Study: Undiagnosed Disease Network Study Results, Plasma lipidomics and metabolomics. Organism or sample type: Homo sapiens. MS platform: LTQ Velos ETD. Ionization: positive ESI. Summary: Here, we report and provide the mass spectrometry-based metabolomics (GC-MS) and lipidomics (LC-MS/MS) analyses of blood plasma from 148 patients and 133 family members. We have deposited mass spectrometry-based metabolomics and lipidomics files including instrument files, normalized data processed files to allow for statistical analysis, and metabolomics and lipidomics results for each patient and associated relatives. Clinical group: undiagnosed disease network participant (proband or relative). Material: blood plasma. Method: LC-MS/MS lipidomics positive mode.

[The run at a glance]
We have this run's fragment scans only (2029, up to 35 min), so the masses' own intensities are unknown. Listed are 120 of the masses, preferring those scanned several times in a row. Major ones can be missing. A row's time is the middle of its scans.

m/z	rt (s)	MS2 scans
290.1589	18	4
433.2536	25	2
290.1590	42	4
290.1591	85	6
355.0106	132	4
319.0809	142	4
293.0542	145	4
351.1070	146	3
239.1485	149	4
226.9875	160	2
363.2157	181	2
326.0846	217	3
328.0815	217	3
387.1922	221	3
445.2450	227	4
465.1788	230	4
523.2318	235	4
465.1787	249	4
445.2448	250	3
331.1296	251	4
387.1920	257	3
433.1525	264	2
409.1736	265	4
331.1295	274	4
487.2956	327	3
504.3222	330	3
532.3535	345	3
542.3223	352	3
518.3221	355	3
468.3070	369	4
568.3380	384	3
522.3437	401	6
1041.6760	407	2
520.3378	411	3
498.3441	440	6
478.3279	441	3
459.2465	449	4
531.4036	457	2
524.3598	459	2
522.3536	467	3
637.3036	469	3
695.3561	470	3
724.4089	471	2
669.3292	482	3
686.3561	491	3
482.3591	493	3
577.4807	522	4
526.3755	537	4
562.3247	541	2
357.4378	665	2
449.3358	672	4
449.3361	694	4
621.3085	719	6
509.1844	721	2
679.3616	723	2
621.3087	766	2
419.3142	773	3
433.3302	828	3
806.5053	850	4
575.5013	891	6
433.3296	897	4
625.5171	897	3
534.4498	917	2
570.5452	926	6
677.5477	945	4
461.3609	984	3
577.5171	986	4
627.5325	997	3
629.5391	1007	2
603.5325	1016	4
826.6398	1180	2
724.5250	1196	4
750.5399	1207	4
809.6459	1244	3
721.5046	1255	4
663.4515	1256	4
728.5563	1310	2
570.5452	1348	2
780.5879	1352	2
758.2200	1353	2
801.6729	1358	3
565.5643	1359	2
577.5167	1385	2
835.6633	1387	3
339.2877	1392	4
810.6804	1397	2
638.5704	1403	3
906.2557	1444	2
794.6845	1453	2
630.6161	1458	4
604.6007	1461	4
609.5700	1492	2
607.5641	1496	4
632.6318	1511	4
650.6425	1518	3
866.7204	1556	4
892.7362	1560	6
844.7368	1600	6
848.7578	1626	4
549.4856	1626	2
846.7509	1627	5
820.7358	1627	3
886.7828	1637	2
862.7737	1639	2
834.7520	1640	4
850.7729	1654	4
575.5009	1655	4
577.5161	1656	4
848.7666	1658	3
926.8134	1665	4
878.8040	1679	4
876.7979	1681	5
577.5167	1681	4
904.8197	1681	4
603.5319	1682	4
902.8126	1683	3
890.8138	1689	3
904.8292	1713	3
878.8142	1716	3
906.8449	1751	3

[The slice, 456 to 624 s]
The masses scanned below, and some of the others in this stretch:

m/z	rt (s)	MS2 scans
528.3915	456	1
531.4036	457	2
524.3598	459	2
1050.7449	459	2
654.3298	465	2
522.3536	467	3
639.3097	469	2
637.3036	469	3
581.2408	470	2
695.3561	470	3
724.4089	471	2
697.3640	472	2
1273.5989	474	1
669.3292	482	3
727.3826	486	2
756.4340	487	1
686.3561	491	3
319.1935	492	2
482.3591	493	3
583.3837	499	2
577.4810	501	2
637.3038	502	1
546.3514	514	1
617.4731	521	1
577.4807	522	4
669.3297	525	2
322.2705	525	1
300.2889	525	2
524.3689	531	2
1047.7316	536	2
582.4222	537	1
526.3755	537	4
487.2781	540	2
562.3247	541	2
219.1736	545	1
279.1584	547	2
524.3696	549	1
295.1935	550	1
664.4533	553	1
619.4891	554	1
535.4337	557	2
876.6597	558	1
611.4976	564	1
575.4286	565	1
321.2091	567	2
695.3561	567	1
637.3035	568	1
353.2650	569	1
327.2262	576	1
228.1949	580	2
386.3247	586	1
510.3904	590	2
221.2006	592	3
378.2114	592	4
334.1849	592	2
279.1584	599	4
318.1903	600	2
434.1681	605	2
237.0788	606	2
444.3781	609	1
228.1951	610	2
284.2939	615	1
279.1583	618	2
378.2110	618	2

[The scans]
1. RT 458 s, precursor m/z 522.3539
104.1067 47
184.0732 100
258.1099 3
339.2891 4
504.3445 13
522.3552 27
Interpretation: Fragments are those of a lysophosphatidylcholine. Mass fits LPC 18:1, C26H52NO7P, as [M+H]+.
Peak assignments: 522.3552: C26H53NO7P+ precursor; 504.3445: C26H51NO6P+ loss of H2O; 184.0732: C5H15NO4P+; 104.1067: C5H14NO+

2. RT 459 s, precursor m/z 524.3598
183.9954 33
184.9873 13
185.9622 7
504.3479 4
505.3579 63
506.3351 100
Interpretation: Composition C26H53NO7P+; not identified further. The selected precursor is its M+2 isotope peak.

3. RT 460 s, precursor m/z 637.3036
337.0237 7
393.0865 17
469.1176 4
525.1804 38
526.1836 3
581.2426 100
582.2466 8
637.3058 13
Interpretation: Ranked ion formulas (unconfirmed): C29H49O15+, score 0.83. If right, neutral C29H48O15, [M+H]+. If C29H49O15+: fragment formulas: 581.2426 C25H41O15+, 525.1804 C21H33O15+, 469.1176 C17H25O15+, 393.0865 C11H21O15+. Mass differences fit C4H8 to 581.2426.

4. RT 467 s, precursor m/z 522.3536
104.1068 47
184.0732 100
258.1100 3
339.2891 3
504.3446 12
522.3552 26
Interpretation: Lipid: LPC 18:1 (C26H52NO7P, [M+H]+).
Peak assignments: 522.3552: C26H53NO7P+ precursor; 504.3446: C26H51NO6P+ loss of H2O; 184.0732: C5H15NO4P+; 104.1068: C5H14NO+

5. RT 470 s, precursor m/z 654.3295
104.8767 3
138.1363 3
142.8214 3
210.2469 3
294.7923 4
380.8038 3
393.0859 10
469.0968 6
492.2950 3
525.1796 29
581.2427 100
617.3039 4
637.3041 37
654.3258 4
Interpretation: Best ion formula, uncertain: C33H54NO8P2+. (p = 0.58).
Peak assignments: 654.3258: C33H54NO8P2+ precursor; 637.3041: C33H51O8P2+ loss of NH3; 581.2427: C29H43O8P2+ loss of C4H11N; 525.1796: C25H35O8P2+; 393.0859: C15H23O8P2+
Chance of each structure for C33H50O8P2 [M+NH4]+: CC(C)(C)c1ccc(OP2(=O)OCC3(CO2)COP(=O)(Oc2ccc(C(C)(C)C)cc2C(C)(C)C)OC3)c(C(C)(C)C)c1, p=33%; not listed, p=67%

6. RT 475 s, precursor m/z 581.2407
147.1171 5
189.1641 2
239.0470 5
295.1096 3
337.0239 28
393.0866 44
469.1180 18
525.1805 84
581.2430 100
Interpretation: Ranked ion formulas (unconfirmed): C29H43O8P2+, score 0.24. Mass differences fit C4H8 to 525.1805. Low-mass fragments fit 147.1171 C11H15+.

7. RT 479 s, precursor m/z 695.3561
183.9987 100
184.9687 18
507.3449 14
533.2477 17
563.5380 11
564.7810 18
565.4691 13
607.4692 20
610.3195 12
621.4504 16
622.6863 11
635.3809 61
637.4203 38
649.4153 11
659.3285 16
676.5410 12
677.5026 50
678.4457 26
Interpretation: Best ion formula, uncertain: C35H57N2O8P2+. Another ion of the same compound would help confirm this.

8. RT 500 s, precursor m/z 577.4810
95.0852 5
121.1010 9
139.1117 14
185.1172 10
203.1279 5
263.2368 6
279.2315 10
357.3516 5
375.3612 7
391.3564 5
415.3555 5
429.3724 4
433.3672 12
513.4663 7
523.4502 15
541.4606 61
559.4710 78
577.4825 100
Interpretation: Composition C36H65O5+; not identified further. (p = 0.99).
Peak assignments: 577.4825: C36H65O5+ precursor; 559.4710: C36H63O4+ loss of H2O; 541.4606: C36H61O3+ loss of 2 H2O; 523.4502: C36H59O2+ loss of 3 H2O; 513.4663: C35H61O2+ loss of CH2O2 + H2O; 433.3672: C28H49O3+; 429.3724: C29H49O2+; 415.3555: C28H47O2+; 391.3564: C26H47O2+; 375.3612: C26H47O+; 357.3516: C26H45+; 279.2315: C18H31O2+; 263.2368: C18H31O+; 203.1279: C10H19O4+; 185.1172: C10H17O3+; 139.1117: C9H15O+; 121.1010: C9H13+; 95.0852: C7H11+

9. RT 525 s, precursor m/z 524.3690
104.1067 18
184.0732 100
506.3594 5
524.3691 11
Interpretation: Level 3: LPC 18:0 | C26H54NO7P | [M+H]+.
Peak assignments: 524.3691: C26H55NO7P+ precursor; 506.3594: C26H53NO6P+ loss of H2O; 184.0732: C5H15NO4P+; 104.1067: C5H14NO+

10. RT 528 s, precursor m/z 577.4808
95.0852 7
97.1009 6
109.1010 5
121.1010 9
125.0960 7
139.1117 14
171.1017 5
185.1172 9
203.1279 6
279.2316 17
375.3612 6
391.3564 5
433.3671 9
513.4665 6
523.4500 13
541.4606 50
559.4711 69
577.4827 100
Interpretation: Composition C36H65O5+; not identified further. (p = 0.99).
Peak assignments: 577.4827: C36H65O5+ precursor; 559.4711: C36H63O4+ loss of H2O; 541.4606: C36H61O3+ loss of 2 H2O; 523.4500: C36H59O2+ loss of 3 H2O; 513.4665: C35H61O2+ loss of CH2O2 + H2O; 433.3671: C28H49O3+; 391.3564: C26H47O2+; 375.3612: C26H47O+; 279.2316: C18H31O2+; 203.1279: C10H19O4+; 185.1172: C10H17O3+; 171.1017: C9H15O3+; 139.1117: C9H15O+; 125.0960: C8H13O+; 121.1010: C9H13+; 109.1010: C8H13+; 97.1009: C7H13+; 95.0852: C7H11+

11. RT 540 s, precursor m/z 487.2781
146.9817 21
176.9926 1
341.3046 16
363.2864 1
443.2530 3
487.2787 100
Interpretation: Likely formula C23H45O7P ([M+Na]+, ion C23H45NaO7P+). (p = 0.90). Class: Glycerophospholipids.
Peak assignments: 487.2787: C23H45NaO7P+ precursor; 443.2530: C21H41NaO6P+ loss of C2H4O; 341.3046: C21H41O3+; 146.9817: C2H5NaO4P+
Chance of each structure for C23H45O7P [M+Na]+: CCCCCCCCCCCCCCCCCC(=O)OCC(O)COP1(=O)OCCO1 (in silico), p=19%; not listed, p=81%

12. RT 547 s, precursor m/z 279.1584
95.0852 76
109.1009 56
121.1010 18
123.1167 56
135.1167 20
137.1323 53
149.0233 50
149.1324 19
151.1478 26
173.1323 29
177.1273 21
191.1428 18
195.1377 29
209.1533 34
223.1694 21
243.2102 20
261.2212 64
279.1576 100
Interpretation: Likely formula C16H22O4 ([M+H]+, ion C16H23O4+). (p = 0.95).
Peak assignments: 279.1576: C16H23O4+ precursor; 223.1694: C14H23O2+ loss of C2O2; 209.1533: C13H21O2+ loss of C3H2O2; 195.1377: C12H19O2+ loss of C4H4O2; 191.1428: C13H19O+ loss of C3H4O3; 177.1273: C12H17O+; 173.1323: C13H17+; 151.1478: C11H19+; 149.1324: C11H17+; 149.0233: C8H5O3+; 137.1323: C10H17+; 135.1167: C10H15+; 123.1167: C9H15+; 121.1010: C9H13+; 109.1009: C8H13+; 95.0852: C7H11+
Chance of each structure for C16H22O4 [M+H]+: Dibutyl phthalate, CCCCOC(=O)c1ccccc1C(=O)OCCCC, p=8%; Diisobutyl phthalate, CC(C)COC(=O)c1ccccc1C(=O)OCC(C)C, p=4%; not listed, p=88%

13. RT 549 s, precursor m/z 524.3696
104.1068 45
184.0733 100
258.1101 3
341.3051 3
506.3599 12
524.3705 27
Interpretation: Level 3: LPC 18:0 | C26H54NO7P | [M+H]+.
Peak assignments: 524.3705: C26H55NO7P+ precursor; 506.3599: C26H53NO6P+ loss of H2O; 184.0733: C5H15NO4P+; 104.1068: C5H14NO+

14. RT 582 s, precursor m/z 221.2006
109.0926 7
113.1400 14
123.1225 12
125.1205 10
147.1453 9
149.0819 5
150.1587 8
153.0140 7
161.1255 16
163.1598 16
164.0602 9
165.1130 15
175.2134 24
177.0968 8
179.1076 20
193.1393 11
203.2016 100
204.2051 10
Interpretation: Unassigned.

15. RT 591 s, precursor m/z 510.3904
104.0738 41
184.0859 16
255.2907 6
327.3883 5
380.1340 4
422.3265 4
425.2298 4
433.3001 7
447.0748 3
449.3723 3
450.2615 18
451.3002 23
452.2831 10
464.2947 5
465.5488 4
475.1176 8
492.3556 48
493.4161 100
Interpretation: Best ion formula, uncertain: C26H57NO6P+.

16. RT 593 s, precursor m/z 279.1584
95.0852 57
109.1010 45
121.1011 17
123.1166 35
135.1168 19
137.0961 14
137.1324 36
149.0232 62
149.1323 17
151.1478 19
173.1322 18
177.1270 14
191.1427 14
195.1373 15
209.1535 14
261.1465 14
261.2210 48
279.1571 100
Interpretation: Likely formula C16H22O4 ([M+H]+, ion C16H23O4+). (p = 0.94).
Peak assignments: 279.1571: C16H23O4+ precursor; 209.1535: C13H21O2+ loss of C3H2O2; 195.1373: C12H19O2+ loss of C4H4O2; 191.1427: C13H19O+ loss of C3H4O3; 177.1270: C12H17O+; 173.1322: C13H17+; 151.1478: C11H19+; 149.1323: C11H17+; 149.0232: C8H5O3+; 137.1324: C10H17+; 137.0961: C9H13O+; 135.1168: C10H15+; 123.1166: C9H15+; 121.1011: C9H13+; 109.1010: C8H13+; 95.0852: C7H11+

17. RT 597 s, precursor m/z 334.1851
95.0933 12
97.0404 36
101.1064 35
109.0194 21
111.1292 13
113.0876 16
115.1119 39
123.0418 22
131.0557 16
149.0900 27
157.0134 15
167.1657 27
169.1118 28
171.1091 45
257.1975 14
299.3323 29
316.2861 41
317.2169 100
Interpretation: Composition C15H28NO7+; not identified further. This scan alone may not settle the call. Much of the strong signal is not assigned to this ion.

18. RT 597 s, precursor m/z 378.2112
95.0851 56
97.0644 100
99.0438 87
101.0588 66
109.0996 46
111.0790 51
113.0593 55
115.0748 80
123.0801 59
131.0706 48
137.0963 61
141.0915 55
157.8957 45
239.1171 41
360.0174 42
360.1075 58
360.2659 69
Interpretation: Best ion formula, uncertain: C17H32NO8+. This spectrum alone may not be enough to confirm it. (p = 0.65).
Peak assignments: 141.0915: C8H13O2+; 137.0963: C9H13O+; 131.0706: C6H11O3+; 123.0801: C8H11O+; 115.0748: C6H11O2+; 113.0593: C6H9O2+; 101.0588: C5H9O2+; 99.0438: C5H7O2+; 97.0644: C6H9O+; 95.0851: C7H11+

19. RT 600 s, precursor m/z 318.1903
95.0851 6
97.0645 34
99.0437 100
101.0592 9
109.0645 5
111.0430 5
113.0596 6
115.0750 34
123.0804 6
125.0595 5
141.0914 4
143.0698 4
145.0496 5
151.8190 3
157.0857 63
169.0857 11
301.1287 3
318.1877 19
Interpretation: Likely formula C15H24O6 ([M+NH4]+, ion C15H28NO6+). (p = 0.93).
Peak assignments: 318.1877: C15H28NO6+ precursor; 169.0857: C9H13O3+; 157.0857: C8H13O3+; 145.0496: C6H9O4+; 125.0595: C7H9O2+; 123.0804: C8H11O+; 115.0750: C6H11O2+; 113.0596: C6H9O2+; 111.0430: C6H7O2+; 109.0645: C7H9O+; 101.0592: C5H9O2+; 99.0437: C5H7O2+; 97.0645: C6H9O+; 95.0851: C7H11+

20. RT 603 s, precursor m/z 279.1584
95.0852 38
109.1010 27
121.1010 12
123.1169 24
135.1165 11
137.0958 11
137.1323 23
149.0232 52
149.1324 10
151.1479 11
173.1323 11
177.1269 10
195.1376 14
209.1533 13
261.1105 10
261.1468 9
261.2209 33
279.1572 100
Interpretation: Likely formula C16H22O4 ([M+H]+, ion C16H23O4+). (p = 0.94). Class: Benzene and substituted derivatives.
Peak assignments: 279.1572: C16H23O4+ precursor; 209.1533: C13H21O2+ loss of C3H2O2; 195.1376: C12H19O2+ loss of C4H4O2; 177.1269: C12H17O+; 173.1323: C13H17+; 151.1479: C11H19+; 149.1324: C11H17+; 149.0232: C8H5O3+; 137.1323: C10H17+; 137.0958: C9H13O+; 135.1165: C10H15+; 123.1169: C9H15+; 121.1010: C9H13+; 109.1010: C8H13+; 95.0852: C7H11+

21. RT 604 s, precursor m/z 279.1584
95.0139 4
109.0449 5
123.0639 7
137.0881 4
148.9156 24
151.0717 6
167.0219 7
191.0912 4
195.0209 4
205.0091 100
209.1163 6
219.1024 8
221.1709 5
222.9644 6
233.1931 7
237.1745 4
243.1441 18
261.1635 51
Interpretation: Composition C16H23O4+; not identified further. This scan alone may not settle the call. Much of the strong signal is not assigned to this ion.

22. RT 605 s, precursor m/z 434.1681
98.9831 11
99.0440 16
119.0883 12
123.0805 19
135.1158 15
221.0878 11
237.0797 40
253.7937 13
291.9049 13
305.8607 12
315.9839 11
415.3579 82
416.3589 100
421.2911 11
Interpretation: Best ion formula, uncertain: C22H26F2N3O2S+. This scan alone may not settle the call.

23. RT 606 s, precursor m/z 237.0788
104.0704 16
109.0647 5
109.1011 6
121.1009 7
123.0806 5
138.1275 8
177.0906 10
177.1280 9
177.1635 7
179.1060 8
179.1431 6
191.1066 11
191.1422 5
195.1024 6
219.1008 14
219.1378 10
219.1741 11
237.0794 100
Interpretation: Low-mass fragments fit 123.0806 C8H11O+, 121.1009 C9H13+, 109.1011 C8H13+, 109.0647 C7H9O+.

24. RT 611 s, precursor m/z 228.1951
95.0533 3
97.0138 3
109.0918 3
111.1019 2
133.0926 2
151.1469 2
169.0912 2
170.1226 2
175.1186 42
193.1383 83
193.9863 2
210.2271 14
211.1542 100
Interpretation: Best ion formula, uncertain: C13H26NO2+. This scan alone may not settle the call. Much of the strong signal is not assigned to this ion.

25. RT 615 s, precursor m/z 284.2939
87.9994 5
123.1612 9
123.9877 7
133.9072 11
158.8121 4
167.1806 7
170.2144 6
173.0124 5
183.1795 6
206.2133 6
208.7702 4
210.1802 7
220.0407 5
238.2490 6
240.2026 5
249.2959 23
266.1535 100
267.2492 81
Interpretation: Best ion formula, uncertain: C18H38NO+. Much of the strong signal is not assigned to this ion.

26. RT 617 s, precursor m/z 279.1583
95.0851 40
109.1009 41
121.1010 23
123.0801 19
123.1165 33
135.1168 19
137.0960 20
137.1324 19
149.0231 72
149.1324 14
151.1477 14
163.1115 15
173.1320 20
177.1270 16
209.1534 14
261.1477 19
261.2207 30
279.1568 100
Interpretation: Likely formula C16H22O4 ([M+H]+, ion C16H23O4+). (p = 0.91). Class: Benzene and substituted derivatives.
Peak assignments: 279.1568: C16H23O4+ precursor; 261.1477: C16H21O3+ loss of H2O; 209.1534: C13H21O2+ loss of C3H2O2; 177.1270: C12H17O+; 173.1320: C13H17+; 163.1115: C11H15O+; 151.1477: C11H19+; 149.1324: C11H17+; 149.0231: C8H5O3+; 137.1324: C10H17+; 137.0960: C9H13O+; 135.1168: C10H15+; 123.1165: C9H15+; 123.0801: C8H11O+; 121.1010: C9H13+; 109.1009: C8H13+; 95.0851: C7H11+
Chance of each structure for C16H22O4 [M+H]+: Dibutyl phthalate, CCCCOC(=O)c1ccccc1C(=O)OCCCC, p=20%; Diisobutyl phthalate, CC(C)COC(=O)c1ccccc1C(=O)OCC(C)C, p=11%; MEHP, CCCCC(CC)COC(=O)c1ccccc1C(=O)O, p=6%; Octyl hydrogen phthalate, CCCCCCCCOC(=O)c1ccccc1C(=O)O, p=4%; not listed, p=59%

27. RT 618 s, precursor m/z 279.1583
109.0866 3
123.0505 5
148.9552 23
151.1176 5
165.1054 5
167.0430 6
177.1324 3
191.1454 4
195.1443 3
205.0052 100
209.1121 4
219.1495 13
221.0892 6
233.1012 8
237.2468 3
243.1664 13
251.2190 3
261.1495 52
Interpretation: Best ion formula, uncertain: C16H23O4+. Much of the strong signal is not assigned to this ion.

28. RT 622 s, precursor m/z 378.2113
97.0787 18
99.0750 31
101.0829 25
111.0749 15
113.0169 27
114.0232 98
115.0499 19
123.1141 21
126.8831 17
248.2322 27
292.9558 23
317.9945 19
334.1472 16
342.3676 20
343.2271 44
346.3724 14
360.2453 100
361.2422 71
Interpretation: Low-mass fragments fit 115.0499 C4H7N2O2+.

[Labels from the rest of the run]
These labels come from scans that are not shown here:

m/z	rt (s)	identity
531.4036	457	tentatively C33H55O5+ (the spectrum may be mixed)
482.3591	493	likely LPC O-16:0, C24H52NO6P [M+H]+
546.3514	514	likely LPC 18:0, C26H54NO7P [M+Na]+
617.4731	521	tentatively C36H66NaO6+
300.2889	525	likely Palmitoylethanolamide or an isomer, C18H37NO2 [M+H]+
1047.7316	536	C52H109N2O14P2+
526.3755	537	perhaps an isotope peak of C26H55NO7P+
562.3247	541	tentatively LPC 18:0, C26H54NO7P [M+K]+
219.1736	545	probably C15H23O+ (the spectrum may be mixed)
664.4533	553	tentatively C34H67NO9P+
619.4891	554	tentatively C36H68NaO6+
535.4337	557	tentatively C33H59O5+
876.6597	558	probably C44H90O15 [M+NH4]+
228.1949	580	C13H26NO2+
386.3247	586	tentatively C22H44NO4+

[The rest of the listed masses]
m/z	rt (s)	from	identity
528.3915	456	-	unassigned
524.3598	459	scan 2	perhaps an isotope peak of C26H53NO7P+
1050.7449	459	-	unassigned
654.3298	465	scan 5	tentatively C33H54NO8P2+
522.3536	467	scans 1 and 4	LPC 18:1, C26H52NO7P [M+H]+
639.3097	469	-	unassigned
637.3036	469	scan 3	unassigned
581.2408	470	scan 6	unassigned
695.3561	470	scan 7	tentatively C35H57N2O8P2+
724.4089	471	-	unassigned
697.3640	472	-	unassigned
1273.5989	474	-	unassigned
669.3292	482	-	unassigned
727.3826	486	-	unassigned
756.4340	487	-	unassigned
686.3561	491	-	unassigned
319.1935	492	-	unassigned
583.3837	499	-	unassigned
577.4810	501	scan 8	C36H65O5+
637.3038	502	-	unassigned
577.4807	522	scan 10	C36H65O5+
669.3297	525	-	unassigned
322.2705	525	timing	probably [M+Na]+ of the molecule that gives 300.2889 (likely Palmitoylethanolamide or an isomer)
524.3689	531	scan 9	LPC 18:0, C26H54NO7P [M+H]+
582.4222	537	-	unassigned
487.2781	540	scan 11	probably C23H45O7P [M+Na]+
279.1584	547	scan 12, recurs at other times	probably C16H22O4 [M+H]+ (perhaps background, or a peak's tail)
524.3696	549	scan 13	LPC 18:0, C26H54NO7P [M+H]+
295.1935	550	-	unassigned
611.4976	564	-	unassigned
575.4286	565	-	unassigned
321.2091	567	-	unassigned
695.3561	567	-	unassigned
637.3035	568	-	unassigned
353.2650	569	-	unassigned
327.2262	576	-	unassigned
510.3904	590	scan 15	tentatively C26H57NO6P+
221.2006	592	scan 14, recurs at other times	unassigned (perhaps background, or a peak's tail)
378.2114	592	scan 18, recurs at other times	tentatively C17H32NO8+ (perhaps background, or a peak's tail)
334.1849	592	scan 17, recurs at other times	probably C15H28NO7+ (the spectrum may be mixed) (perhaps background, or a peak's tail)
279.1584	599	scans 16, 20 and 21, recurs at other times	probably C16H22O4 [M+H]+ (perhaps background, or a peak's tail)
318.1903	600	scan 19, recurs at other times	probably C15H24O6 [M+NH4]+ (perhaps background, or a peak's tail)
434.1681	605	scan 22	tentatively C22H26F2N3O2S+
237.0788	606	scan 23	unassigned
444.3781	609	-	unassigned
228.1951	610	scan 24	tentatively C13H26NO2+ (the spectrum may be mixed)
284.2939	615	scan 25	tentatively C18H38NO+ (the spectrum may be mixed)
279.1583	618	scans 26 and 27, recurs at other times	probably C16H22O4 [M+H]+ (perhaps background, or a peak's tail)
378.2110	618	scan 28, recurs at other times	unassigned (perhaps background, or a peak's tail)

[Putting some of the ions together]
- At 525 s, 2 masses probably come from one molecule, likely Palmitoylethanolamide or an isomer (C18H37NO2): 300.2889 [M+H]+ and 322.2705 [M+Na]+.